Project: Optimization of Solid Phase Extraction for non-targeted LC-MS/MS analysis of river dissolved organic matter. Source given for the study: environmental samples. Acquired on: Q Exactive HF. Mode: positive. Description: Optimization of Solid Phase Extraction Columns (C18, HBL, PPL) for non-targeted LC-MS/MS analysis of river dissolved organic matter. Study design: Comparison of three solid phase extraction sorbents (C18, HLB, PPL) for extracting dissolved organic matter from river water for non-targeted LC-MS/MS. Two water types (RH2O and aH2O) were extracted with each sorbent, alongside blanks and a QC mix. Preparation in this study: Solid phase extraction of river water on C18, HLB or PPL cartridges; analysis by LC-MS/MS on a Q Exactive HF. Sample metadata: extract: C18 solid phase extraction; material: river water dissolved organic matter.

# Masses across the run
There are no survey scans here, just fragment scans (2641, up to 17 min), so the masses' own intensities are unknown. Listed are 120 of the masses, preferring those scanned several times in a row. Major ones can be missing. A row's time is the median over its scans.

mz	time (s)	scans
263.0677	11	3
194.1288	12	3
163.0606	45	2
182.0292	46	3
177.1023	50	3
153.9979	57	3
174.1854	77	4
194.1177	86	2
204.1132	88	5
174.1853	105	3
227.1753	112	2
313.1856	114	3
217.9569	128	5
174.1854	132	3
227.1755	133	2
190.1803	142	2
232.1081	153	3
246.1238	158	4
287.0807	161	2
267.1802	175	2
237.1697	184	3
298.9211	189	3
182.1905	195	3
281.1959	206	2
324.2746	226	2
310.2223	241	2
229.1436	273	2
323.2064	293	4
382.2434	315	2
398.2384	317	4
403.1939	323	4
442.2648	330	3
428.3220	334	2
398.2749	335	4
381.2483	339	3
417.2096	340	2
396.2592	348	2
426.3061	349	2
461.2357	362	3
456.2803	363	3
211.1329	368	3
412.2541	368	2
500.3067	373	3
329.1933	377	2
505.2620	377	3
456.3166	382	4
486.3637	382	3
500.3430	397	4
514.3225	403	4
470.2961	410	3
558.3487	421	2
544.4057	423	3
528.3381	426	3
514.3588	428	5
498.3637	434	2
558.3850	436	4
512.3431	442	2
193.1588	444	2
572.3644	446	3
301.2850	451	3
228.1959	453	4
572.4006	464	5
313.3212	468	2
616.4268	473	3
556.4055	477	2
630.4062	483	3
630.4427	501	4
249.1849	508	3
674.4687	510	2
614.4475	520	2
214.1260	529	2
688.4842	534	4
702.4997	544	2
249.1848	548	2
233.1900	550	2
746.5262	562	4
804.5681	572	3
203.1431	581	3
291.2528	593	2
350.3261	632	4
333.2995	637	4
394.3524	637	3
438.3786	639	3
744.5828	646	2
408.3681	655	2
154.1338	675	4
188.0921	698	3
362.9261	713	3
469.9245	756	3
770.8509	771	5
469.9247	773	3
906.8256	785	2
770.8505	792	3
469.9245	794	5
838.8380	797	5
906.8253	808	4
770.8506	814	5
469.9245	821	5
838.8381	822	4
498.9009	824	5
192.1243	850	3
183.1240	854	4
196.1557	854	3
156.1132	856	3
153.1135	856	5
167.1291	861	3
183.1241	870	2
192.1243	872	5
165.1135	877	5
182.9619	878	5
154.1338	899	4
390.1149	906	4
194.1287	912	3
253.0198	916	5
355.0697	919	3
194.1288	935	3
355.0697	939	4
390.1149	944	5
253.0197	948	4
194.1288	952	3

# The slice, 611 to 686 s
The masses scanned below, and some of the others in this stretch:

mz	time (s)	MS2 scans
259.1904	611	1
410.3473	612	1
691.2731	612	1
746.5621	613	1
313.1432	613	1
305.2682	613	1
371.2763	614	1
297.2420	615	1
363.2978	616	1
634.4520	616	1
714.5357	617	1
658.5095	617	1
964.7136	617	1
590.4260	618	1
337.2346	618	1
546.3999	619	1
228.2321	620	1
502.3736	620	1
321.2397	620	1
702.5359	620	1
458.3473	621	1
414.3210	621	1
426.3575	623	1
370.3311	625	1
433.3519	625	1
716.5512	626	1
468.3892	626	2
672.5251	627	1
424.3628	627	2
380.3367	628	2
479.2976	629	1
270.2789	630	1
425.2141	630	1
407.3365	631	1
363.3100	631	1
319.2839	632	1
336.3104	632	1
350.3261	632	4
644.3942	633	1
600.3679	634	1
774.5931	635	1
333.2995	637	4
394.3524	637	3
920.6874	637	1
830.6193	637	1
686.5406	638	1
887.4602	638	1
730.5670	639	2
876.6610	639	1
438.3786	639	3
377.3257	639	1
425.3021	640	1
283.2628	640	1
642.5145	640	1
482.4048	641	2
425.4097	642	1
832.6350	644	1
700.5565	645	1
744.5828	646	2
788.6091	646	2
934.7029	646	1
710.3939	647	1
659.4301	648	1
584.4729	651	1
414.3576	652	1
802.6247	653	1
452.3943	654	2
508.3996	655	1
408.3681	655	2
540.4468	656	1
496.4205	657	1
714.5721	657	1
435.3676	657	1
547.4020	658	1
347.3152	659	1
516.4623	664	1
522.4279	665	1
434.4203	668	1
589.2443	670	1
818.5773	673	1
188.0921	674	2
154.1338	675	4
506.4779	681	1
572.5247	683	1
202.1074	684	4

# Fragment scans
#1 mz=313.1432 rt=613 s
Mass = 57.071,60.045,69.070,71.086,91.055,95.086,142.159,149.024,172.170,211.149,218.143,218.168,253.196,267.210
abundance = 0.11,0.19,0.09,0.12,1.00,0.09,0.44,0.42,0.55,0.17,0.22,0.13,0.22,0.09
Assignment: Tentatively Benzyl butyl phthalate, CCCCOC(=O)c1ccccc1C(=O)OCc1ccccc1 or a related isomer (C19H20O4, [M+H]+). (p = 0.55).
Possible structures for C19H20O4 [M+H]+ (probability):
Benzyl butyl phthalate, CCCCOC(=O)c1ccccc1C(=O)OCc1ccccc1: 0.33
not listed: 0.67
Annotated peaks:
57.071 C4H9+
69.070 C5H9+
71.086 C5H11+
91.055 C7H7+
95.086 C7H11+
149.024 C8H5O3+
211.149 C16H19+

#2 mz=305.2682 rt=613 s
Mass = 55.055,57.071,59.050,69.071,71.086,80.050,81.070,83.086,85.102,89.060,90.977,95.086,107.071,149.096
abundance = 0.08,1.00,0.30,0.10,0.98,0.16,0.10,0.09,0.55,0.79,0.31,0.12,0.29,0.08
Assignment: Likely formula C17H36O4 ([M+H]+, ion C17H37O4+). (p = 0.95). Class: Organooxygen compounds.
Possible structures for C17H36O4 [M+H]+ (probability):
2-[2-(2-undecoxyethoxy)ethoxy]ethanol, CCCCCCCCCCCOCCOCCOCCO: 0.17
2-[2-[2-(8-methyldecoxy)ethoxy]ethoxy]ethanol, CCC(C)CCCCCCCOCCOCCOCCO: 0.13
not listed: 0.70
Annotated peaks:
55.055 C4H7+
57.071 C4H9+
59.050 C3H7O+
69.071 C5H9+
71.086 C5H11+
81.070 C6H9+
83.086 C6H11+
85.102 C6H13+
95.086 C7H11+
107.071 C4H11O3+

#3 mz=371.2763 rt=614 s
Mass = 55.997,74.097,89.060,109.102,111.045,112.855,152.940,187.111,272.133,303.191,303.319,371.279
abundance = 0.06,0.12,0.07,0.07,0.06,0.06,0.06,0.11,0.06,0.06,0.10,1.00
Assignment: Best ion formula, uncertain: C19H40NaO5+. Another ion of the same compound would help confirm this.

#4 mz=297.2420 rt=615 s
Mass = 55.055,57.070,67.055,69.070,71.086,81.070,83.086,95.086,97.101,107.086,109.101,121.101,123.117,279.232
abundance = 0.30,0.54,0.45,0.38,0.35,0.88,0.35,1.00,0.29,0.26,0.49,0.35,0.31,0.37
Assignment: Neutral losses: H2O to 279.232. Low-mass fragments fit 123.117 C9H15+, 121.101 C9H13+, 109.101 C8H13+, 107.086 C8H11+, 97.101 C7H13+, 95.086 C7H11+, 83.086 C6H11+, 69.070 C5H9+, 67.055 C5H7+. Formula: undetermined. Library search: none.

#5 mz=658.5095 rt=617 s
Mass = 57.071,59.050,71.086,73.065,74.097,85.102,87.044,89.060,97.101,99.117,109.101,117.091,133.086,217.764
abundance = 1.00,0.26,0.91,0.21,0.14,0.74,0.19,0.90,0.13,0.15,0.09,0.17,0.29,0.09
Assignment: Tentatively C13-Alcohol-10-ethoxylate, CCCCCCCCCCCCCOCCOCCOCCOCCOCCOCCOCCOCCOCCOCCO or a related isomer (C33H68O11, [M+NH4]+). (p = 0.52). Class: Organooxygen compounds.
Possible structures for C33H68O11 [M+NH4]+ (probability):
C13-Alcohol-10-ethoxylate, CCCCCCCCCCCCCOCCOCCOCCOCCOCCOCCOCCOCCOCCOCCO: 0.19
CCCCCCCCCCOCC(C)OCC(C)OCC(C)OCCOCCOCCOCCOCCOCCOCCO: 0.04
CCCCCCCCCCCCOCC(C)OCCOCCOCCOCCOCCOCCOCCOCCOCCO (in silico): 0.03
CCCCCCCCCCCOCC(C)OCC(C)OCCOCCOCCOCCOCCOCCOCCOCCO (in silico): 0.03
not listed: 0.71
Annotated peaks:
57.071 C4H9+
59.050 C3H7O+
71.086 C5H11+
73.065 C4H9O+
85.102 C6H13+
87.044 C4H7O2+
89.060 C4H9O2+
97.101 C7H13+
99.117 C7H15+
109.101 C8H13+
117.091 C6H13O2+
133.086 C6H13O3+

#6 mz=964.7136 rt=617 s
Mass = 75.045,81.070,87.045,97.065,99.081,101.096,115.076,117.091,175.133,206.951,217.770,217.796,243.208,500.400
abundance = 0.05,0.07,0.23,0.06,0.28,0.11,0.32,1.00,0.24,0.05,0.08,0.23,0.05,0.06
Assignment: [M+NH4]+ of C48H98O17, probably CC(O)COC(C)COC(C)COC(C)COC(C)COC(C)COC(C)COC(C)COC(C)COC(C)COC(C)COC(C)COC(C)COC(C)COC(C)COC(C)CO. (p = 0.72).
Possible structures for C48H98O17 [M+NH4]+ (probability):
CC(O)COC(C)COC(C)COC(C)COC(C)COC(C)COC(C)COC(C)COC(C)COC(C)COC(C)COC(C)COC(C)COC(C)COC(C)COC(C)CO: 0.72
not listed: 0.28
Annotated peaks:
75.045 C3H7O2+
81.070 C6H9+
87.045 C4H7O2+
97.065 C6H9O+
99.081 C6H11O+
101.096 C6H13O+
115.076 C6H11O2+
117.091 C6H13O2+
175.133 C9H19O3+

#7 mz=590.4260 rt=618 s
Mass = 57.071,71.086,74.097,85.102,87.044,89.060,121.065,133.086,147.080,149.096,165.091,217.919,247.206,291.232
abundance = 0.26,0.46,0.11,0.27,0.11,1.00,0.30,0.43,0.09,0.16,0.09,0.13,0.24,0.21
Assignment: Tentatively CCCCCCCCCc1ccc(OCCOCCOCCOCCOCCOCCOCCOCCO)cc1 or a related isomer (C31H56O9, [M+NH4]+). (p = 0.53).
Possible structures for C31H56O9 [M+NH4]+ (probability):
CCCCCCCCCc1ccc(OCCOCCOCCOCCOCCOCCOCCOCCO)cc1: 0.42
CCCCCCC(C)(C)c1ccc(OCCOCCOCCOCCOCCOCCOCCOCCO)cc1: 0.07
CCC(C)CCC(CC)c1ccc(OCCOCCOCCOCCOCCOCCOCCOCCO)cc1: 0.03
not listed: 0.48
Annotated peaks:
57.071 C4H9+
71.086 C5H11+
85.102 C6H13+
87.044 C4H7O2+
121.065 C8H9O+
147.080 C10H11O+
149.096 C10H13O+
165.091 C10H13O2+
247.206 C17H27O+
291.232 C19H31O2+

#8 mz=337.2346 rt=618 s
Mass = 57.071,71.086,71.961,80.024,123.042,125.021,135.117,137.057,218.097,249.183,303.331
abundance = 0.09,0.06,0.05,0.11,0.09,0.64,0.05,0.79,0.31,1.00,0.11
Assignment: Low-mass fragments fit 135.117 C10H15+, 80.024 C3H2N3+, 71.086 C5H11+. Formula: undetermined. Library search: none.

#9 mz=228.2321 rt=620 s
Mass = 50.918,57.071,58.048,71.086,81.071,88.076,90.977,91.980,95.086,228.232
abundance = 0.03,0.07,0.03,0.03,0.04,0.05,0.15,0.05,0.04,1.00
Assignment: Likely formula C14H29NO ([M+H]+, ion C14H30NO+).

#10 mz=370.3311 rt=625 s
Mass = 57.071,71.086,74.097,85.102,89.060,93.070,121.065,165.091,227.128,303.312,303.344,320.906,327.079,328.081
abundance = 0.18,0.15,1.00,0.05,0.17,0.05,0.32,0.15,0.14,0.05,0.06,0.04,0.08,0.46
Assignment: Best ion formula, uncertain: C22H44NO3+. (p = 0.84).
Annotated peaks:
57.071 C4H9+
71.086 C5H11+
74.097 C4H12N+
85.102 C6H13+
93.070 C7H9+
121.065 C8H9O+
165.091 C10H13O2+

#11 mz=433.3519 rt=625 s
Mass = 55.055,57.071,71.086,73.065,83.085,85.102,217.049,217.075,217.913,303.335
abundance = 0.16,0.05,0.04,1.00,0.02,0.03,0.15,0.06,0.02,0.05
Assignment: Best ion formula, uncertain: C24H49O6+. (p = 0.56).
Annotated peaks:
55.055 C4H7+
57.071 C4H9+
71.086 C5H11+
73.065 C4H9O+

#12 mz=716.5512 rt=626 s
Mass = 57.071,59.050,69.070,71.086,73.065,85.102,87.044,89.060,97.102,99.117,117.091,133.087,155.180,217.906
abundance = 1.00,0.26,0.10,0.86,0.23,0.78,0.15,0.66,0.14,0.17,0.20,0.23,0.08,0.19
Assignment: Likely formula C36H74O12 ([M+NH4]+, ion C36H78NO12+). (p = 0.82). Class: Organooxygen compounds.
Possible structures for C36H74O12 [M+NH4]+ (probability):
CCCCCCCCCCOCC(C)OCC(C)OCC(C)OCC(C)OCCOCCOCCOCCOCCOCCOCCO (in silico): 0.16
not listed: 0.84
Annotated peaks:
57.071 C4H9+
59.050 C3H7O+
69.070 C5H9+
71.086 C5H11+
73.065 C4H9O+
85.102 C6H13+
87.044 C4H7O2+
89.060 C4H9O2+
97.102 C7H13+
99.117 C7H15+
117.091 C6H13O2+
133.087 C6H13O3+
155.180 C11H23+

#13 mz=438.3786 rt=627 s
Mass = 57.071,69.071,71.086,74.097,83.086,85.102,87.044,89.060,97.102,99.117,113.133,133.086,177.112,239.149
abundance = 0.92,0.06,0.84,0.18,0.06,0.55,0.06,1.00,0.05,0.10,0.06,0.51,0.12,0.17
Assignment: Likely formula C23H48O6 ([M+NH4]+, ion C23H52NO6+). (p = 0.97).
Annotated peaks:
57.071 C4H9+
69.071 C5H9+
71.086 C5H11+
83.086 C6H11+
85.102 C6H13+
87.044 C4H7O2+
97.102 C7H13+
99.117 C7H15+
113.133 C8H17+
239.149 C10H23O6+

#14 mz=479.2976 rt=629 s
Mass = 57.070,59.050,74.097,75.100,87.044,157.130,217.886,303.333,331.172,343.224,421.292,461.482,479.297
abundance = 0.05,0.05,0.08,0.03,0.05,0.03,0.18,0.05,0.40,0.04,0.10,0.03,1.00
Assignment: Low-mass fragments fit 87.044 C4H7O2+, 74.097 C4H12N+. Formula: undetermined. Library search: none.

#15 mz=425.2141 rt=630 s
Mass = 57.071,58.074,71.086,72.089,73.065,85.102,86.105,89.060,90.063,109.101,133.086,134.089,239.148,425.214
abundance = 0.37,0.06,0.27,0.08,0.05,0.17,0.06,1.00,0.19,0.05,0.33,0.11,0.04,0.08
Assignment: Low-mass fragments fit 133.086 C6H13O3+, 89.060 C4H9O2+, 85.102 C6H13+, 71.086 C5H11+. Possible markers: 133.086 (polyethylene glycol unit), 89.060 (polyethylene glycol unit). Formula: undetermined. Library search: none.

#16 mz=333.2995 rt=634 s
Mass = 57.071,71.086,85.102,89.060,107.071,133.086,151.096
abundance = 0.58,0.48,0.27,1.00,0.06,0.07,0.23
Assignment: Tentatively 2-[2-(2-tridecoxyethoxy)ethoxy]ethanol, CCCCCCCCCCCCCOCCOCCOCCO or a related isomer (C19H40O4, [M+H]+). (p = 0.65). Class: Organooxygen compounds.
Annotated peaks:
57.071 C4H9+
71.086 C5H11+
85.102 C6H13+
107.071 C4H11O3+
151.096 C6H15O4+

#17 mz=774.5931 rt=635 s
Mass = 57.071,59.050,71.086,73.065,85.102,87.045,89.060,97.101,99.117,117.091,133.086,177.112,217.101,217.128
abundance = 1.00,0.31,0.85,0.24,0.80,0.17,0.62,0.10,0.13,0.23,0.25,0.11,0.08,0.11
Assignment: Likely formula C39H80O13 ([M+NH4]+, ion C39H84NO13+). (p = 0.79).
Possible structures for C39H80O13 [M+NH4]+ (probability):
CCCCCCCCCCCCCCCOCCOCCOCCOCCOCCOCCOCCOCCOCCOCCOCCOCCO: 0.08
CCCCCCCCCCCCCOCC(C)OCC(C)OCCOCCOCCOCCOCCOCCOCCOCCOCCOCCO (in silico): 0.03
CCCCCCCCCCCCOCC(C)OCC(C)OCC(C)OCCOCCOCCOCCOCCOCCOCCOCCOCCO (in silico): 0.03
not listed: 0.86
Annotated peaks:
57.071 C4H9+
59.050 C3H7O+
71.086 C5H11+
73.065 C4H9O+
85.102 C6H13+
87.045 C4H7O2+
89.060 C4H9O2+
97.101 C7H13+
99.117 C7H15+
117.091 C6H13O2+
133.086 C6H13O3+
177.112 C8H17O4+
217.101 C17H13+

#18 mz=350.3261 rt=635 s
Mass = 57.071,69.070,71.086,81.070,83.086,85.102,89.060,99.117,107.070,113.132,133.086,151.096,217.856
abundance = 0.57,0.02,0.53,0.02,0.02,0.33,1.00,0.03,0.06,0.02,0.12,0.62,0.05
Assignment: Elutes with scan 16, and the two masses fit one molecule, C19H40O4, as [M+H]+ there and [M+NH4]+ here. Tentatively 2-[2-(2-tridecoxyethoxy)ethoxy]ethanol, CCCCCCCCCCCCCOCCOCCOCCO or a related isomer (C19H40O4, [M+NH4]+). (p = 0.58).
Annotated peaks:
57.071 C4H9+
71.086 C5H11+
85.102 C6H13+
107.070 C4H11O3+
151.096 C6H15O4+

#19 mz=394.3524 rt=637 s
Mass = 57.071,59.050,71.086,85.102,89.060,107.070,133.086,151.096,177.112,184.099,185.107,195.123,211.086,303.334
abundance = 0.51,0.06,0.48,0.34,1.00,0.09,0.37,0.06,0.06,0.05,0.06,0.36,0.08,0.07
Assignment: Likely formula C21H44O5 ([M+NH4]+, ion C21H48NO5+). (p = 0.96). Class: Organooxygen compounds.
Annotated peaks:
57.071 C4H9+
59.050 C3H7O+
71.086 C5H11+
85.102 C6H13+
107.070 C4H11O3+
151.096 C6H15O4+
195.123 C8H19O5+

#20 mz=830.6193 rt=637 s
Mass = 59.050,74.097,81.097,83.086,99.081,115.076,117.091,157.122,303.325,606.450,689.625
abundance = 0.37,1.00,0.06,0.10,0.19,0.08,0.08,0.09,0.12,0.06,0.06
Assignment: Best ion formula, uncertain: C42H88NO14+. The call may need more than this one scan. (p = 0.69).
Annotated peaks:
59.050 C3H7O+
83.086 C6H11+
99.081 C6H11O+
115.076 C6H11O2+
117.091 C6H13O2+
157.122 C9H17O2+

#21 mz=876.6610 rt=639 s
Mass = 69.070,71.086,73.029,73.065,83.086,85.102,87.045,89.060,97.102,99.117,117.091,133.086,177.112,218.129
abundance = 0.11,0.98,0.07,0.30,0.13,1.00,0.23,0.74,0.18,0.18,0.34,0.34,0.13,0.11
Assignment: Tentatively CCCCCCCCCCCCCCCCOCCOCCOCCOCCOCCOCCOCCOCCOCCOCCOCCOCCOCCOCCO or a related isomer (C44H90O15, [M+NH4]+). (p = 0.59).
Annotated peaks:
69.070 C5H9+
71.086 C5H11+
73.029 C3H5O2+
73.065 C4H9O+
83.086 C6H11+
85.102 C6H13+
87.045 C4H7O2+
89.060 C4H9O2+
97.102 C7H13+
99.117 C7H15+
117.091 C6H13O2+
133.086 C6H13O3+
177.112 C8H17O4+

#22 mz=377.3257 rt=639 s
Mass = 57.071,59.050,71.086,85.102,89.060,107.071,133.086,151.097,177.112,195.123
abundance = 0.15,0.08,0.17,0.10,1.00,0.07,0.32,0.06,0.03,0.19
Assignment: Appears at about the same time as scan 19, and the two masses fit one molecule, C21H44O5, as [M+NH4]+ there and [M+H]+ here. Tentatively 2-[2-[2-(2-tridecoxyethoxy)ethoxy]ethoxy]ethanol, CCCCCCCCCCCCCOCCOCCOCCOCCO or a related isomer (C21H44O5, [M+H]+). (p = 0.58).
Annotated peaks:
57.071 C4H9+
59.050 C3H7O+
71.086 C5H11+
85.102 C6H13+
107.071 C4H11O3+
151.097 C6H15O4+
195.123 C8H19O5+

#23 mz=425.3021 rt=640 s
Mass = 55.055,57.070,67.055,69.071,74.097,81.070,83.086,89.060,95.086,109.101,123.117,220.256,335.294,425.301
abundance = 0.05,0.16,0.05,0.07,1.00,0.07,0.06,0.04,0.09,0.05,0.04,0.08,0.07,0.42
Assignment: Low-mass fragments fit 109.101 C8H13+, 95.086 C7H11+, 83.086 C6H11+. Formula: undetermined. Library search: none.

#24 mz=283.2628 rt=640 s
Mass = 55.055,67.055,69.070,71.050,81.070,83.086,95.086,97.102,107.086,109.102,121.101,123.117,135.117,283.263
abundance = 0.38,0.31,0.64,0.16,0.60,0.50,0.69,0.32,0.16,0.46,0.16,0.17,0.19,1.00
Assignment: Likely formula C18H34O2 ([M+H]+, ion C18H35O2+). (p = 0.82).
Annotated peaks:
55.055 C4H7+
67.055 C5H7+
69.070 C5H9+
71.050 C4H7O+
81.070 C6H9+
83.086 C6H11+
95.086 C7H11+
97.102 C7H13+
107.086 C8H11+
109.102 C8H13+
121.101 C9H13+
123.117 C9H15+
135.117 C10H15+
283.263 precursor

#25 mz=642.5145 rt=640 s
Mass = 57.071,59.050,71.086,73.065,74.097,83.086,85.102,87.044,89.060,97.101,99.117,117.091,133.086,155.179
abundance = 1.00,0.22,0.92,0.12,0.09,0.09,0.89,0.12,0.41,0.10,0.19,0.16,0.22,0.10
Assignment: Likely formula C33H68O10 ([M+NH4]+, ion C33H72NO10+). (p = 0.98). Class: Organooxygen compounds.
Possible structures for C33H68O10 [M+NH4]+ (probability):
CCCCCCCCCCCCOCC(C)OCC(C)OCC(C)OCCOCCOCCOCCOCCOCCO: 0.15
CCCCCCCCCCCCCOCC(C)OCC(C)OCCOCCOCCOCCOCCOCCOCCO: 0.06
not listed: 0.79
Annotated peaks:
57.071 C4H9+
59.050 C3H7O+
71.086 C5H11+
73.065 C4H9O+
83.086 C6H11+
85.102 C6H13+
87.044 C4H7O2+
89.060 C4H9O2+
97.101 C7H13+
99.117 C7H15+
117.091 C6H13O2+
133.086 C6H13O3+
155.179 C11H23+

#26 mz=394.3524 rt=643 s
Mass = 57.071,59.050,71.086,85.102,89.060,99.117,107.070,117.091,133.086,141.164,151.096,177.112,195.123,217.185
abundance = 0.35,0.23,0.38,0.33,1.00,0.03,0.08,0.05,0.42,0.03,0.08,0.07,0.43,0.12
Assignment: Appears at about the same time as scan 22, and the two masses fit one molecule, C21H44O5, as [M+H]+ there and [M+NH4]+ here. So this ion is probably C21H48NO5+.
Annotated peaks:
57.071 C4H9+
59.050 C3H7O+
71.086 C5H11+
85.102 C6H13+
107.070 C4H11O3+
117.091 C6H13O2+
151.096 C6H15O4+
195.123 C8H19O5+

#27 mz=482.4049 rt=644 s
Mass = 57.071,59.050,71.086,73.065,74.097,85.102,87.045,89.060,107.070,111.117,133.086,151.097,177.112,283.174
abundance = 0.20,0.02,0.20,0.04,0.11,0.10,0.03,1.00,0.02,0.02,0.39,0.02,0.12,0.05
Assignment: Likely formula C25H52O7 ([M+NH4]+, ion C25H56NO7+). (p = 0.97).
Annotated peaks:
57.071 C4H9+
71.086 C5H11+
85.102 C6H13+

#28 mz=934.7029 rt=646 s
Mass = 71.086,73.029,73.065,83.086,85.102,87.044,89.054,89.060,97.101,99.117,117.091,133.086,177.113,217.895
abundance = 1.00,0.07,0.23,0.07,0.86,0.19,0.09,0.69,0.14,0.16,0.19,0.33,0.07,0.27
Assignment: Likely formula C47H96O16 ([M+NH4]+, ion C47H100NO16+). (p = 0.77).
Annotated peaks:
71.086 C5H11+
73.029 C3H5O2+
73.065 C4H9O+
83.086 C6H11+
85.102 C6H13+
87.044 C4H7O2+
89.060 C4H9O2+
97.101 C7H13+
99.117 C7H15+
117.091 C6H13O2+
133.086 C6H13O3+
177.113 C8H17O4+

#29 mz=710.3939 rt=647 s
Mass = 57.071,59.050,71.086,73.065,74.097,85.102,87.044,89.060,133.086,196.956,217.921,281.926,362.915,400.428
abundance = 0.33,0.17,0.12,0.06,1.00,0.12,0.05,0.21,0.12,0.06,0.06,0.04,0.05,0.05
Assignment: Low-mass fragments fit 133.086 C6H13O3+, 89.060 C4H9O2+, 87.044 C4H7O2+, 85.102 C6H13+, 74.097 C4H12N+. Possible markers: 89.060 (polyethylene glycol unit). Formula: undetermined. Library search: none.

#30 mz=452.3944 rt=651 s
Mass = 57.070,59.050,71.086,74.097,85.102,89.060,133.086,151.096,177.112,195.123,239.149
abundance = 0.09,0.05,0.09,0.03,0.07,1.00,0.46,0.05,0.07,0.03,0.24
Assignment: Likely CCCCCCCCCCCCCCOCCOCCOCCOCCOCCO or a close isomer (C24H50O6, [M+NH4]+). (p = 0.74).
Annotated peaks:
57.070 C4H9+
59.050 C3H7O+
71.086 C5H11+
85.102 C6H13+
151.096 C6H15O4+
239.149 C10H23O6+

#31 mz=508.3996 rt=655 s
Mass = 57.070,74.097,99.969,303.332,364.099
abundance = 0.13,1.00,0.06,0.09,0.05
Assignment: Best ion formula, uncertain: C30H54NO5+. (p = 0.54).
Annotated peaks:
57.070 C4H9+
74.097 C4H12N+

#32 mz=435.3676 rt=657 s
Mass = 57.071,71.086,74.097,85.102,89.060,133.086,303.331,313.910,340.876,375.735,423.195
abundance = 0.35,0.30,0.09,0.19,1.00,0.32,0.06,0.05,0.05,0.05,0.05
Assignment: Appears at about the same time as scan 30, and together they fit one molecule, C24H50O6, as [M+NH4]+ there and [M+H]+ here. Tentatively CCCCCCCCCCCCCCOCCOCCOCCOCCOCCO or a related isomer (C24H50O6, [M+H]+). (p = 0.51).
Annotated peaks:
57.071 C4H9+
71.086 C5H11+
85.102 C6H13+

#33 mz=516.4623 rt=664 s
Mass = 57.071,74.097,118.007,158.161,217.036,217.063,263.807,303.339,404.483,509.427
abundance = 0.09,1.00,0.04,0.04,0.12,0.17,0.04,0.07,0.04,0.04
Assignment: Best ion formula, uncertain: C30H62NO5+. This scan alone may not settle the call. (p = 0.81).
Annotated peaks:
57.071 C4H9+
74.097 C4H12N+

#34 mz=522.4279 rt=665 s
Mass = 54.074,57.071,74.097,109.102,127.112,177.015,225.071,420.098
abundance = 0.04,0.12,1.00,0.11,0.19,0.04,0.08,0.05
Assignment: Low-mass fragments fit 127.112 C8H15O+, 109.102 C8H13+. Formula: undetermined. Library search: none.

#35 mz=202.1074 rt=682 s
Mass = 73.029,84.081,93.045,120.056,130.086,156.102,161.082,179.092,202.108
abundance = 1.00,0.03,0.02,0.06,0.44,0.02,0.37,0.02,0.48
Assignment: Composition C9H16NO4+; not identified further. (p = 0.97). Class: Carboxylic acids and derivatives. This scan alone may not settle the call.
Annotated peaks:
73.029 C3H5O2+
130.086 C6H12NO2+ (C3H4O2 lost)
202.108 precursor

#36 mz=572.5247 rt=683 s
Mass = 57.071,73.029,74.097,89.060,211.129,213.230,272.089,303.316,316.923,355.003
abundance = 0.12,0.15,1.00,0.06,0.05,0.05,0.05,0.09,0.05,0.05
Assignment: Best ion formula, uncertain: C34H70NO5+. (p = 0.71).
Annotated peaks:
57.071 C4H9+
73.029 C3H5O2+

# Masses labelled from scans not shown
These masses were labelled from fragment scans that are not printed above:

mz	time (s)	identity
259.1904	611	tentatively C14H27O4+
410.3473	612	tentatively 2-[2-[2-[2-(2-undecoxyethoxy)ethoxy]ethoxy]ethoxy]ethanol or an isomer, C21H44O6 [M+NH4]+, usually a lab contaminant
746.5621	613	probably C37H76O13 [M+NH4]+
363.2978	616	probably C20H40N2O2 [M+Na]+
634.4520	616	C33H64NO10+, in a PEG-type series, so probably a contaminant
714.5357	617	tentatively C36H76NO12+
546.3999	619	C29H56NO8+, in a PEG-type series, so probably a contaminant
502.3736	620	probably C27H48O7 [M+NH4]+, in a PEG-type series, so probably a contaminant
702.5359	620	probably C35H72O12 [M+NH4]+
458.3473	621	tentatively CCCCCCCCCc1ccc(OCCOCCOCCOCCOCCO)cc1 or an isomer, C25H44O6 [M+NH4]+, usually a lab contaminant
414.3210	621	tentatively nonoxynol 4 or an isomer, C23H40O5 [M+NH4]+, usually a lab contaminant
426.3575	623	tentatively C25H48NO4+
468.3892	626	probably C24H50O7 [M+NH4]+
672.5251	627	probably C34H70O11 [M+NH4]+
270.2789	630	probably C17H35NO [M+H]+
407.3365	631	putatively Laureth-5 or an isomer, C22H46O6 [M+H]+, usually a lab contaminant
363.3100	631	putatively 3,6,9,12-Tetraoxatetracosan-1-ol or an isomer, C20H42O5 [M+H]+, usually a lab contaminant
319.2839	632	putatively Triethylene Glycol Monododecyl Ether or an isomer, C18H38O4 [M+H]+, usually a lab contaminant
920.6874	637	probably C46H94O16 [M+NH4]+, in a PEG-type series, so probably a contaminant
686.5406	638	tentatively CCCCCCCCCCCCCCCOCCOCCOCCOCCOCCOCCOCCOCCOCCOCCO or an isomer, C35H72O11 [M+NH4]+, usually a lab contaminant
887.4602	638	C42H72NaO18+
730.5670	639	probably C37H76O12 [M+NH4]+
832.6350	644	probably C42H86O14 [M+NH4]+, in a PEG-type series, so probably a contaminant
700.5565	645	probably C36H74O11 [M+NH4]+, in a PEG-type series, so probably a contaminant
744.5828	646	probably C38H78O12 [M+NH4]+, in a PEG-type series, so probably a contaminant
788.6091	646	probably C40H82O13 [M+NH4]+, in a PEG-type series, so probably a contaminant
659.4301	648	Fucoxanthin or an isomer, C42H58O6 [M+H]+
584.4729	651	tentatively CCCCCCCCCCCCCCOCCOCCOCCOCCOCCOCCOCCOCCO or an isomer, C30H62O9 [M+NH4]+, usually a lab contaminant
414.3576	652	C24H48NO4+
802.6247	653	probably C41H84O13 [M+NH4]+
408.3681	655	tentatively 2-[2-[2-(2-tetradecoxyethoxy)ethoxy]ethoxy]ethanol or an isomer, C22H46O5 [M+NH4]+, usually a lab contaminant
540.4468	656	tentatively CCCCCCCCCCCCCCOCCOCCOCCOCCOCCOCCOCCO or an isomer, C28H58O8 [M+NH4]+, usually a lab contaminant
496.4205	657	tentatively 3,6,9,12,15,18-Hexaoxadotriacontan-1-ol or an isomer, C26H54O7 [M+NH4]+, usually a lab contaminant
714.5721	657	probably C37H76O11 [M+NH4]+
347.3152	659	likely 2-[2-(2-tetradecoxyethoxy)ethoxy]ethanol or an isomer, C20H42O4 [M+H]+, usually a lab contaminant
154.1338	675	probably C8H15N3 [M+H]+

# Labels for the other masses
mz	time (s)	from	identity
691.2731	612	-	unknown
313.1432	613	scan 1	tentatively Benzyl butyl phthalate or an isomer, C19H20O4 [M+H]+, usually a lab contaminant
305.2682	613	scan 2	probably C17H36O4 [M+H]+
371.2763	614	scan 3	tentatively C19H40NaO5+
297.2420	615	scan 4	unknown
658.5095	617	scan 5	tentatively C13-Alcohol-10-ethoxylate or an isomer, C33H68O11 [M+NH4]+, usually a lab contaminant
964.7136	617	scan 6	likely CC(O)COC(C)COC(C)COC(C)COC(C)COC(C)COC(C)COC(C)COC(C)COC(C)COC(C)COC(C)COC(C)COC(C)COC(C)COC(C)CO, C48H98O17 [M+NH4]+, usually a lab contaminant
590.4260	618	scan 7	tentatively CCCCCCCCCc1ccc(OCCOCCOCCOCCOCCOCCOCCOCCO)cc1 or an isomer, C31H56O9 [M+NH4]+, usually a lab contaminant
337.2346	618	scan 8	unknown
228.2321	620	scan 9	probably C14H29NO [M+H]+
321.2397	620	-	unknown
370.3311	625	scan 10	tentatively C22H44NO3+
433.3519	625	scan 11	tentatively C24H49O6+
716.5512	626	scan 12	probably C36H74O12 [M+NH4]+
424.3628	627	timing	probably [M+NH4]+ of the molecule that gives 407.3365 (putatively Laureth-5 or an isomer), usually a lab contaminant
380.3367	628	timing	probably [M+NH4]+ of the molecule that gives 363.3100 (putatively 3,6,9,12-Tetraoxatetracosan-1-ol or an isomer), usually a lab contaminant
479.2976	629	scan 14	unknown
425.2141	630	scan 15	unknown
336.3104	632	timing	probably [M+NH4]+ of the molecule that gives 319.2839 (putatively Triethylene Glycol Monododecyl Ether or an isomer), usually a lab contaminant
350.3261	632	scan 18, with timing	probably [M+NH4]+ of the molecule that gives 333.2995 (tentatively 2-[2-(2-tridecoxyethoxy)ethoxy]ethanol or an isomer), usually a lab contaminant
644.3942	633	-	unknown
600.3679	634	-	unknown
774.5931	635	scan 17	probably C39H80O13 [M+NH4]+
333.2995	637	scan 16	tentatively 2-[2-(2-tridecoxyethoxy)ethoxy]ethanol or an isomer, C19H40O4 [M+H]+, usually a lab contaminant
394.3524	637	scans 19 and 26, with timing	probably [M+NH4]+ of the molecule that gives 377.3257 (C21H44O5), usually a lab contaminant
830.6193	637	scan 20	tentatively C42H88NO14+
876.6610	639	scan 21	tentatively CCCCCCCCCCCCCCCCOCCOCCOCCOCCOCCOCCOCCOCCOCCOCCOCCOCCOCCOCCO or an isomer, C44H90O15 [M+NH4]+, usually a lab contaminant
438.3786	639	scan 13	probably C23H48O6 [M+NH4]+, in a PEG-type series, so probably a contaminant
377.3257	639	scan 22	tentatively 2-[2-[2-(2-tridecoxyethoxy)ethoxy]ethoxy]ethanol or an isomer, C21H44O5 [M+H]+, usually a lab contaminant
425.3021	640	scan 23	unknown
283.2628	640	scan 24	probably C18H34O2 [M+H]+
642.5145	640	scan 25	probably C33H68O10 [M+NH4]+
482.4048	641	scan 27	probably C25H52O7 [M+NH4]+, in a PEG-type series, so probably a contaminant
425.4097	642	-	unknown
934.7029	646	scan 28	probably C47H96O16 [M+NH4]+
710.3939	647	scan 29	unknown
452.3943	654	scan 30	likely CCCCCCCCCCCCCCOCCOCCOCCOCCOCCO or an isomer, C24H50O6 [M+NH4]+, usually a lab contaminant
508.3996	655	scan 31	tentatively C30H54NO5+
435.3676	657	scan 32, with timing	probably [M+H]+ of the molecule that gives 452.3943 (likely CCCCCCCCCCCCCCOCCOCCOCCOCCOCCO or an isomer), usually a lab contaminant
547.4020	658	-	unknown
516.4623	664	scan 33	tentatively C30H62NO5+
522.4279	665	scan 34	unknown
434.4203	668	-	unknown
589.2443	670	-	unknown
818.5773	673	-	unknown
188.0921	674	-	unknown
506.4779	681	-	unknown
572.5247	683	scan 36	tentatively C34H70NO5+
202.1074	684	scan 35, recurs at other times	probably C9H16NO4+ (perhaps background, or a peak's tail)

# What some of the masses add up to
- At 631 s, 2 masses probably come from one molecule, putatively Laureth-5 or an isomer (C22H46O6), usually a lab contaminant: 407.3365 [M+H]+ and 424.3628 [M+NH4]+.
- At 631 s, 2 masses probably come from one molecule, putatively 3,6,9,12-Tetraoxatetracosan-1-ol or an isomer (C20H42O5), usually a lab contaminant: 363.3100 [M+H]+ and 380.3367 [M+NH4]+.
- At 632 s, 2 masses probably come from one molecule, putatively Triethylene Glycol Monododecyl Ether or an isomer (C18H38O4), usually a lab contaminant: 319.2839 [M+H]+ and 336.3104 [M+NH4]+.
- At 637 s, 2 masses probably come from one molecule, tentatively 2-[2-(2-tridecoxyethoxy)ethoxy]ethanol or an isomer (C19H40O4), usually a lab contaminant: 333.2995 [M+H]+ and 350.3261 [M+NH4]+.
- At 639 s, 2 masses probably come from one molecule, tentatively 2-[2-[2-(2-tridecoxyethoxy)ethoxy]ethoxy]ethanol or an isomer (C21H44O5), usually a lab contaminant: 377.3257 [M+H]+ and 394.3524 [M+NH4]+.
- At 654 s, 2 masses probably come from one molecule, likely CCCCCCCCCCCCCCOCCOCCOCCOCCOCCO or an isomer (C24H50O6), usually a lab contaminant: 452.3943 [M+NH4]+ and 435.3676 [M+H]+.